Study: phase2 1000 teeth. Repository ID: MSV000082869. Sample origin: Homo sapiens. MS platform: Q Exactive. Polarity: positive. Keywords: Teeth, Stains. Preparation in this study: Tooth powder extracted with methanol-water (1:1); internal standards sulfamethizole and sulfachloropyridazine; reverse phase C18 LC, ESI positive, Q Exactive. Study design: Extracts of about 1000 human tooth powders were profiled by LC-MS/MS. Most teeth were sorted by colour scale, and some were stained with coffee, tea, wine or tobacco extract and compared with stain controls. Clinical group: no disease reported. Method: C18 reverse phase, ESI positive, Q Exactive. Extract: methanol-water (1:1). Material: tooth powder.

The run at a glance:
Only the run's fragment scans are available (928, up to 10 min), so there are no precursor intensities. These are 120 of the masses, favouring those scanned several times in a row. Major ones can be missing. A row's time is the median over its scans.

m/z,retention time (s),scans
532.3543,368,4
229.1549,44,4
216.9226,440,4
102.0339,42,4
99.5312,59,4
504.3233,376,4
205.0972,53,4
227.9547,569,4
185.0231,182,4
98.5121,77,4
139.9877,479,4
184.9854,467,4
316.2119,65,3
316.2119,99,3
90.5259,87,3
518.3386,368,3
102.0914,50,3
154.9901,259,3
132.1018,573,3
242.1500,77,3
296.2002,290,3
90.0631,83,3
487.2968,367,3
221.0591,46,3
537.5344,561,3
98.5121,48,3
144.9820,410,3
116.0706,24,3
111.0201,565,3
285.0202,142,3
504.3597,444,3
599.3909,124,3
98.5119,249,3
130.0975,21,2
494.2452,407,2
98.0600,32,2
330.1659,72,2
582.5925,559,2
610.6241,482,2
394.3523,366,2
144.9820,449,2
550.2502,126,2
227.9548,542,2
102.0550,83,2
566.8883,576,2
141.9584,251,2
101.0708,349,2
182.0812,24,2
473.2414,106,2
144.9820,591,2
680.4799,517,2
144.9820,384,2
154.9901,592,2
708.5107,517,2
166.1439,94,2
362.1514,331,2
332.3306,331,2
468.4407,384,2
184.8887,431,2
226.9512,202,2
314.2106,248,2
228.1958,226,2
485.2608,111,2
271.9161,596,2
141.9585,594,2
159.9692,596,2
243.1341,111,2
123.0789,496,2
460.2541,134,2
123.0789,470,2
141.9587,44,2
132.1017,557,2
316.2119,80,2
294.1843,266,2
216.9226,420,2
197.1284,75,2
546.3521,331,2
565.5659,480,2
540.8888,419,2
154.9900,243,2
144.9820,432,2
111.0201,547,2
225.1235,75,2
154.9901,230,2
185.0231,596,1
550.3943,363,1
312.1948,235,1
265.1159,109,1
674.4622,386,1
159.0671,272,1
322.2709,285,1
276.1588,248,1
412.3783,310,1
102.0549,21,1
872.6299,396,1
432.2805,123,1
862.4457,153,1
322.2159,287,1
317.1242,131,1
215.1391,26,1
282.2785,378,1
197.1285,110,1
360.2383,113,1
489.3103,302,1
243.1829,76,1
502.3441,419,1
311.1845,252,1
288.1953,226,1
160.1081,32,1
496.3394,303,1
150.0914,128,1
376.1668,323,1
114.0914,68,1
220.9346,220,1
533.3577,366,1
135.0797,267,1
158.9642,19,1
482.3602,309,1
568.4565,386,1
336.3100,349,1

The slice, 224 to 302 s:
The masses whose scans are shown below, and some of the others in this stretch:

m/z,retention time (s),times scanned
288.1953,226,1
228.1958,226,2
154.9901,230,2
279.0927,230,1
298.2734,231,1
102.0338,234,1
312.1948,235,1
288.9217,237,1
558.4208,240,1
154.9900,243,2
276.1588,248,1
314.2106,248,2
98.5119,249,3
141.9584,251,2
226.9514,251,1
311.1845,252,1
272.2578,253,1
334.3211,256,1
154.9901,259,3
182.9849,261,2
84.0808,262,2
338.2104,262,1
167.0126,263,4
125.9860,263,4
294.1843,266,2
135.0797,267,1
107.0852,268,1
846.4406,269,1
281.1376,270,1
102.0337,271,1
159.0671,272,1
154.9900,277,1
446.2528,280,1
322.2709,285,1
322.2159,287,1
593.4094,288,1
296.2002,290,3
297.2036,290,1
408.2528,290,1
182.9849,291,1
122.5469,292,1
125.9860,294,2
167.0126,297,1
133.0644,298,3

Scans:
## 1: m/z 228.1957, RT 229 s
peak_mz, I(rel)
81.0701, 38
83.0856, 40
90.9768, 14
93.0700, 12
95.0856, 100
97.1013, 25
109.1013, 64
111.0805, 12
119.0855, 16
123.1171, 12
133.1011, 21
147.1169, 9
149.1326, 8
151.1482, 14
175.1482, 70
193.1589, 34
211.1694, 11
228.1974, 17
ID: The ion is C13H26NO2+.
Peak assignments: 228.1974 precursor; 211.1694 C13H23O2+ (NH3 lost); 193.1589 C13H21O+ (H2O + NH3 lost); 175.1482 C13H19+ (2 H2O + NH3 lost); 151.1482 C11H19+ (C2H7NO2 lost); 149.1326 C11H17+; 147.1169 C11H15+; 133.1011 C10H13+; 123.1171 C9H15+; 119.0855 C9H11+; 111.0805 C7H11O+; 109.1013 C8H13+; 97.1013 C7H13+; 95.0856 C7H11+; 93.0700 C7H9+; 83.0856 C6H11+; 81.0701 C6H9+

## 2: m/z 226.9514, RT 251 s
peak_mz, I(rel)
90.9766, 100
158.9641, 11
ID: Likely salt cluster ion.

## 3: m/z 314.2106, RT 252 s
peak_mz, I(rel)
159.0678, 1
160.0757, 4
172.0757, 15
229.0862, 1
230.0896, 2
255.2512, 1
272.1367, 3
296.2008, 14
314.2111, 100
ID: Best ion formula, uncertain: C20H28NO2+.
Peak assignments: 314.2111 precursor; 296.2008 C20H26NO+ (H2O lost); 172.0757 C11H10NO+; 160.0757 C10H10NO+

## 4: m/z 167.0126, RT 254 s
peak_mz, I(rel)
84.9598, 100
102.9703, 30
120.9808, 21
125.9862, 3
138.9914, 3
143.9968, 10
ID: Likely inorganic or metal-containing ion.

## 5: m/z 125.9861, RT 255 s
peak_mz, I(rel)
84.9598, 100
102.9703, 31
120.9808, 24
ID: Probably not a sample metabolite as such: calcium adduct ion, CaC3H4NO2+.

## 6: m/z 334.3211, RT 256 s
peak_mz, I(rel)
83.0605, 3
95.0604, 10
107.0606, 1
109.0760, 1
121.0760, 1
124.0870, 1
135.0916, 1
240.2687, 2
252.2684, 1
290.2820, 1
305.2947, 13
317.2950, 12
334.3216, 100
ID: The ion is C21H40N3+.
Peak assignments: 334.3216 precursor; 317.2950 C21H37N2+ (NH3 lost); 305.2947 C20H37N2+ (CH3N lost); 252.2684 C17H34N+ (C4H6N2 lost); 240.2687 C16H34N+ (C5H6N2 lost); 135.0916 C8H11N2+; 124.0870 C6H10N3+; 121.0760 C7H9N2+; 109.0760 C6H9N2+; 107.0606 C6H7N2+; 95.0604 C5H7N2+; 83.0605 C4H7N2+

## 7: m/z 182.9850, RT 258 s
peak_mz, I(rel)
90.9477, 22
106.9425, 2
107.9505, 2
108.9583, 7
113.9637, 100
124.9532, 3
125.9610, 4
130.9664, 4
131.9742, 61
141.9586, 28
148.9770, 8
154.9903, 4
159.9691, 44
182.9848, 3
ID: Probably not a sample metabolite as such: iron adduct ion, FeC5H7N2O2+.

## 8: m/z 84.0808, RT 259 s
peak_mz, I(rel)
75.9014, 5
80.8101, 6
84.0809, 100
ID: The ion is C5H10N+. This scan alone may not settle the call.

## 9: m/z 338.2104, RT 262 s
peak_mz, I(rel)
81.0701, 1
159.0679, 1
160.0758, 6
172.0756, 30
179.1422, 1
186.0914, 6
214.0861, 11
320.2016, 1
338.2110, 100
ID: C22H28NO2+; most likely C22H27NO2 as [M+H]+. No structure assigned.
Peak assignments: 338.2110 precursor; 320.2016 C22H26NO+ (H2O lost); 214.0861 C13H12NO2+; 186.0914 C12H12NO+; 172.0756 C11H10NO+; 160.0758 C10H10NO+
Ranked candidates for C22H27NO2 [M+H]+: 0.24 CCCCCC=CC=CC(=O)CCCc1cc(=O)c2ccccc2[nH]1 (in silico); 0.76 none of these

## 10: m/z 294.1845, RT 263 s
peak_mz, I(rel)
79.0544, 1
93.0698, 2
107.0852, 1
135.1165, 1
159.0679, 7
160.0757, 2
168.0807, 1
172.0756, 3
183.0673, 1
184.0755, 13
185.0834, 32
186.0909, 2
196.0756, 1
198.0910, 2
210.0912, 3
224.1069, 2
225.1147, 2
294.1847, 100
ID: Level 4: C20H23NO | [M+H]+.
Peak assignments: 294.1847 precursor; 224.1069 C15H14NO+ (C5H10 lost); 210.0912 C14H12NO+ (C6H12 lost); 198.0910 C13H12NO+ (C7H12 lost); 186.0909 C12H12NO+; 185.0834 C12H11NO+•; 184.0755 C12H10NO+; 172.0756 C11H10NO+; 160.0757 C10H10NO+; 159.0679 C10H9NO+•; 93.0698 C7H9+

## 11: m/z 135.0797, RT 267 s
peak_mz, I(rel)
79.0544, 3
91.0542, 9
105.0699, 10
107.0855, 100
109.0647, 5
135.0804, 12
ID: C9H11O+; most likely C9H10O as [M+H]+. No structure assigned.
Peak assignments: 135.0804 precursor; 109.0647 C7H9O+ (C2H2 lost); 107.0855 C8H11+ (CO lost); 105.0699 C8H9+ (CH2O lost); 91.0542 C7H7+ (C2H4O lost)
Ranked candidates for C9H10O [M+H]+: 0.15 3,4-Dimethylbenzaldehyde, Cc1ccc(C=O)cc1C; 0.07 2,4-Dimethylbenzaldehyde, Cc1ccc(C=O)c(C)c1; 0.04 3,5-Dimethylbenzaldehyde, Cc1cc(C)cc(C=O)c1; 0.74 none of these

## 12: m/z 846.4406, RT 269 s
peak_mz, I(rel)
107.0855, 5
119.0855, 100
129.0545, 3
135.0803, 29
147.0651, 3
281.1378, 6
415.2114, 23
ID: Best ion formula, uncertain: C48H64NO12+. This ion alone may not settle the call.
Peak assignments: 415.2114 C24H31O6+; 281.1378 C15H21O5+; 135.0803 C9H11O+; 119.0855 C9H11+; 107.0855 C8H11+

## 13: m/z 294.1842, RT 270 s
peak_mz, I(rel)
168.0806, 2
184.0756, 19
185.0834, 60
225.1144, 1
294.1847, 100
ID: Ion C20H24NO+; neutral C20H23NO, RDBE 10; structure open.
Peak assignments: 294.1847 precursor; 185.0834 C12H11NO+•; 184.0756 C12H10NO+

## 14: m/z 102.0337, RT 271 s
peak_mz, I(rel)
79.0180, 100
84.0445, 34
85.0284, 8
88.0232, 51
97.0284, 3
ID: No confident formula. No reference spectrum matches.

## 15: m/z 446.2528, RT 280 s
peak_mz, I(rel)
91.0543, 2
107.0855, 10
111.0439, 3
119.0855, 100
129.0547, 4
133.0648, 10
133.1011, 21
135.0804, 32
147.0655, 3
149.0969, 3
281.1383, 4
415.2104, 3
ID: C25H36NO6+; most likely C25H32O6 as [M+NH4]+. No structure assigned.
Peak assignments: 281.1383 C15H21O5+; 135.0804 C9H11O+; 133.1011 C10H13+; 133.0648 C9H9O+; 119.0855 C9H11+; 107.0855 C8H11+
Ranked candidates for C25H32O6 [M+NH4]+: 0.13 Cc1ccc(C2OC(C(O)CO)C3OC(c4ccc(C)c(C)c4)OC(C)C3O2)cc1C; 0.09 Cc1ccc(C2OC3COC(c4ccc(C(C)C)cc4)OC3C(C(O)CO)O2)cc1C; 0.05 Cc1ccc(C2OCC3OC(c4ccc(C(C)C)cc4)OC(C(O)CO)C3O2)cc1C; 0.73 none of these

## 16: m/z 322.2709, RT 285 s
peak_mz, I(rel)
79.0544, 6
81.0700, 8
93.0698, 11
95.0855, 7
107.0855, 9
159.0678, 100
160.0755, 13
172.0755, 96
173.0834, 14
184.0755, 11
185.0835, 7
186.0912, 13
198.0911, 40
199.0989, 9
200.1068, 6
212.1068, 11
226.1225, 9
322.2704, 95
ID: The ion is C18H37NNaO2+. This ion alone may not settle the call.

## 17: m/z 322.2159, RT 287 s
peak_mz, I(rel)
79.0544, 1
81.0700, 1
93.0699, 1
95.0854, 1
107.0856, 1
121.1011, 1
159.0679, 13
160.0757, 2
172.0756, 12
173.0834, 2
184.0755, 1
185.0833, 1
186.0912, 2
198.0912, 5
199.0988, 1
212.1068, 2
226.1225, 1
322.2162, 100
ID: Best ion formula, uncertain: C22H28NO+.
Peak assignments: 322.2162 precursor; 226.1225 C15H16NO+ (C7H12 lost); 212.1068 C14H14NO+; 198.0912 C13H12NO+; 186.0912 C12H12NO+; 184.0755 C12H10NO+; 173.0834 C11H11NO+•; 172.0756 C11H10NO+; 160.0757 C10H10NO+; 159.0679 C10H9NO+•; 121.1011 C9H13+; 107.0856 C8H11+; 95.0854 C7H11+; 93.0699 C7H9+; 81.0700 C6H9+; 79.0544 C6H7+
Ranked candidates for C22H27NO [M+H]+: 0.21 CCC=CCC=CCC=CCCCc1cc(=O)c2ccccc2[nH]1 (in silico); 0.79 none of these

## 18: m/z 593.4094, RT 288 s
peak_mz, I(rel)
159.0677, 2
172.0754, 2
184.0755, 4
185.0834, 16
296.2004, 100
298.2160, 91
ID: Tentative formulas, best first: C40H53N2O2+ 0.28. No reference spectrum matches.

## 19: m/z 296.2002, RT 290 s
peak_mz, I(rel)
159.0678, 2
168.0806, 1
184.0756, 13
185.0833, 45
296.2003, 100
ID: The ion is C20H26NO+. Likely class: Quinolines and derivatives.
Peak assignments: 296.2003 precursor; 185.0833 C12H11NO+•; 184.0756 C12H10NO+

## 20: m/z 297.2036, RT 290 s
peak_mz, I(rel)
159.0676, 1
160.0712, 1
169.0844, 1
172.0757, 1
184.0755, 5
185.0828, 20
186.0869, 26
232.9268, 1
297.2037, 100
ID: Best ion formula, uncertain: C20H26NO+. What was isolated is the M+1 isotope of that ion.

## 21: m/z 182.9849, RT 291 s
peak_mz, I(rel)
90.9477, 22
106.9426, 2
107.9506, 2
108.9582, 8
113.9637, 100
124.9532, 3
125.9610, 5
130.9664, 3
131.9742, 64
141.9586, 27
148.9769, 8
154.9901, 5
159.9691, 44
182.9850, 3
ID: Probably not a sample metabolite as such: iron adduct ion, FeC5H7N2O2+.

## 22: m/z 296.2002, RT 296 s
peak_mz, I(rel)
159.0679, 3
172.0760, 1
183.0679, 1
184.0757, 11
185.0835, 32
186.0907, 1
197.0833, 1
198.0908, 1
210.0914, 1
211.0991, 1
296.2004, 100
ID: Level 4: C20H26NO+.
Peak assignments: 296.2004 precursor; 185.0835 C12H11NO+•; 184.0757 C12H10NO+

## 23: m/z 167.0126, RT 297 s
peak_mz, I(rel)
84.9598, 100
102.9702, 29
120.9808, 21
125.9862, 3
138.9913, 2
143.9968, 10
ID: Likely inorganic or metal-containing ion.

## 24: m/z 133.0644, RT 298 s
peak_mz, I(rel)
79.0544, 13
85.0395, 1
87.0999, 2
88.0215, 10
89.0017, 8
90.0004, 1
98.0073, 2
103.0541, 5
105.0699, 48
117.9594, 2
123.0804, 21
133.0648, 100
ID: The ion is C9H9O+.
Peak assignments: 133.0648 precursor; 105.0699 C8H9+ (CO lost); 103.0541 C8H7+ (CH2O lost); 79.0544 C6H7+ (C3H2O lost)

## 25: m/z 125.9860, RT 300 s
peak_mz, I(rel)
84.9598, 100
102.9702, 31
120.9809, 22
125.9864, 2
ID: Probably not a sample metabolite as such: calcium adduct ion, CaC3H4NO2+.

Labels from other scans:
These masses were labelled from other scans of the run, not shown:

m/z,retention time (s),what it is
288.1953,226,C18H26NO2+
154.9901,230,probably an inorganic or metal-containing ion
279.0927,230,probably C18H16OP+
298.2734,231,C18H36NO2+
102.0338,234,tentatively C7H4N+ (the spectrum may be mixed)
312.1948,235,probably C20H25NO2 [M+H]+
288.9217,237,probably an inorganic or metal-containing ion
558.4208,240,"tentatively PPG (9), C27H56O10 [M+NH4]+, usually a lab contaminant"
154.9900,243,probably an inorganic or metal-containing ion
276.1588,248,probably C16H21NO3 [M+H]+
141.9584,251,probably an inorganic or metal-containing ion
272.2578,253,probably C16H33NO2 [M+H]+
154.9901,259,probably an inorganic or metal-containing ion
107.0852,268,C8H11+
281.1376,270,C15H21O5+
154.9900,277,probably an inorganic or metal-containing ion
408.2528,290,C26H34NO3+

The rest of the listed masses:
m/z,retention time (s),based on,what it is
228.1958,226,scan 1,C13H26NO2+
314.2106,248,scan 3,tentatively C20H28NO2+
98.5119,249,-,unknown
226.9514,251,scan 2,probably a salt cluster ion
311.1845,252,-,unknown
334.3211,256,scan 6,C21H40N3+
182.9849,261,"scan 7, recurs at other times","probably an iron adduct ion (perhaps background, or a peak's tail)"
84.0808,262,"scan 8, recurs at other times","probably C5H10N+ (perhaps background, or a peak's tail)"
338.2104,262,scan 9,probably C22H27NO2 [M+H]+
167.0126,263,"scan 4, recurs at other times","probably an inorganic or metal-containing ion (perhaps background, or a peak's tail)"
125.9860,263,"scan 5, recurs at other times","probably a calcium adduct ion (perhaps background, or a peak's tail)"
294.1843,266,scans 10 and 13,probably C20H23NO [M+H]+
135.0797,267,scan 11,probably C9H10O [M+H]+
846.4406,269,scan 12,tentatively C48H64NO12+
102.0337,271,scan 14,unknown
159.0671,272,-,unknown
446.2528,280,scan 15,probably C25H32O6 [M+NH4]+
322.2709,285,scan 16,probably C18H37NNaO2+
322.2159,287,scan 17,tentatively C22H28NO+
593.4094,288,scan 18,unknown
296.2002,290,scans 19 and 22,C20H26NO+
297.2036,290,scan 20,perhaps an isotope peak of C20H26NO+
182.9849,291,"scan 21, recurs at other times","probably an iron adduct ion (perhaps background, or a peak's tail)"
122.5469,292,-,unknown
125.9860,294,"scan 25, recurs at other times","probably a calcium adduct ion (perhaps background, or a peak's tail)"
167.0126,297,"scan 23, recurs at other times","probably an inorganic or metal-containing ion (perhaps background, or a peak's tail)"
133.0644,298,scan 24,C9H9O+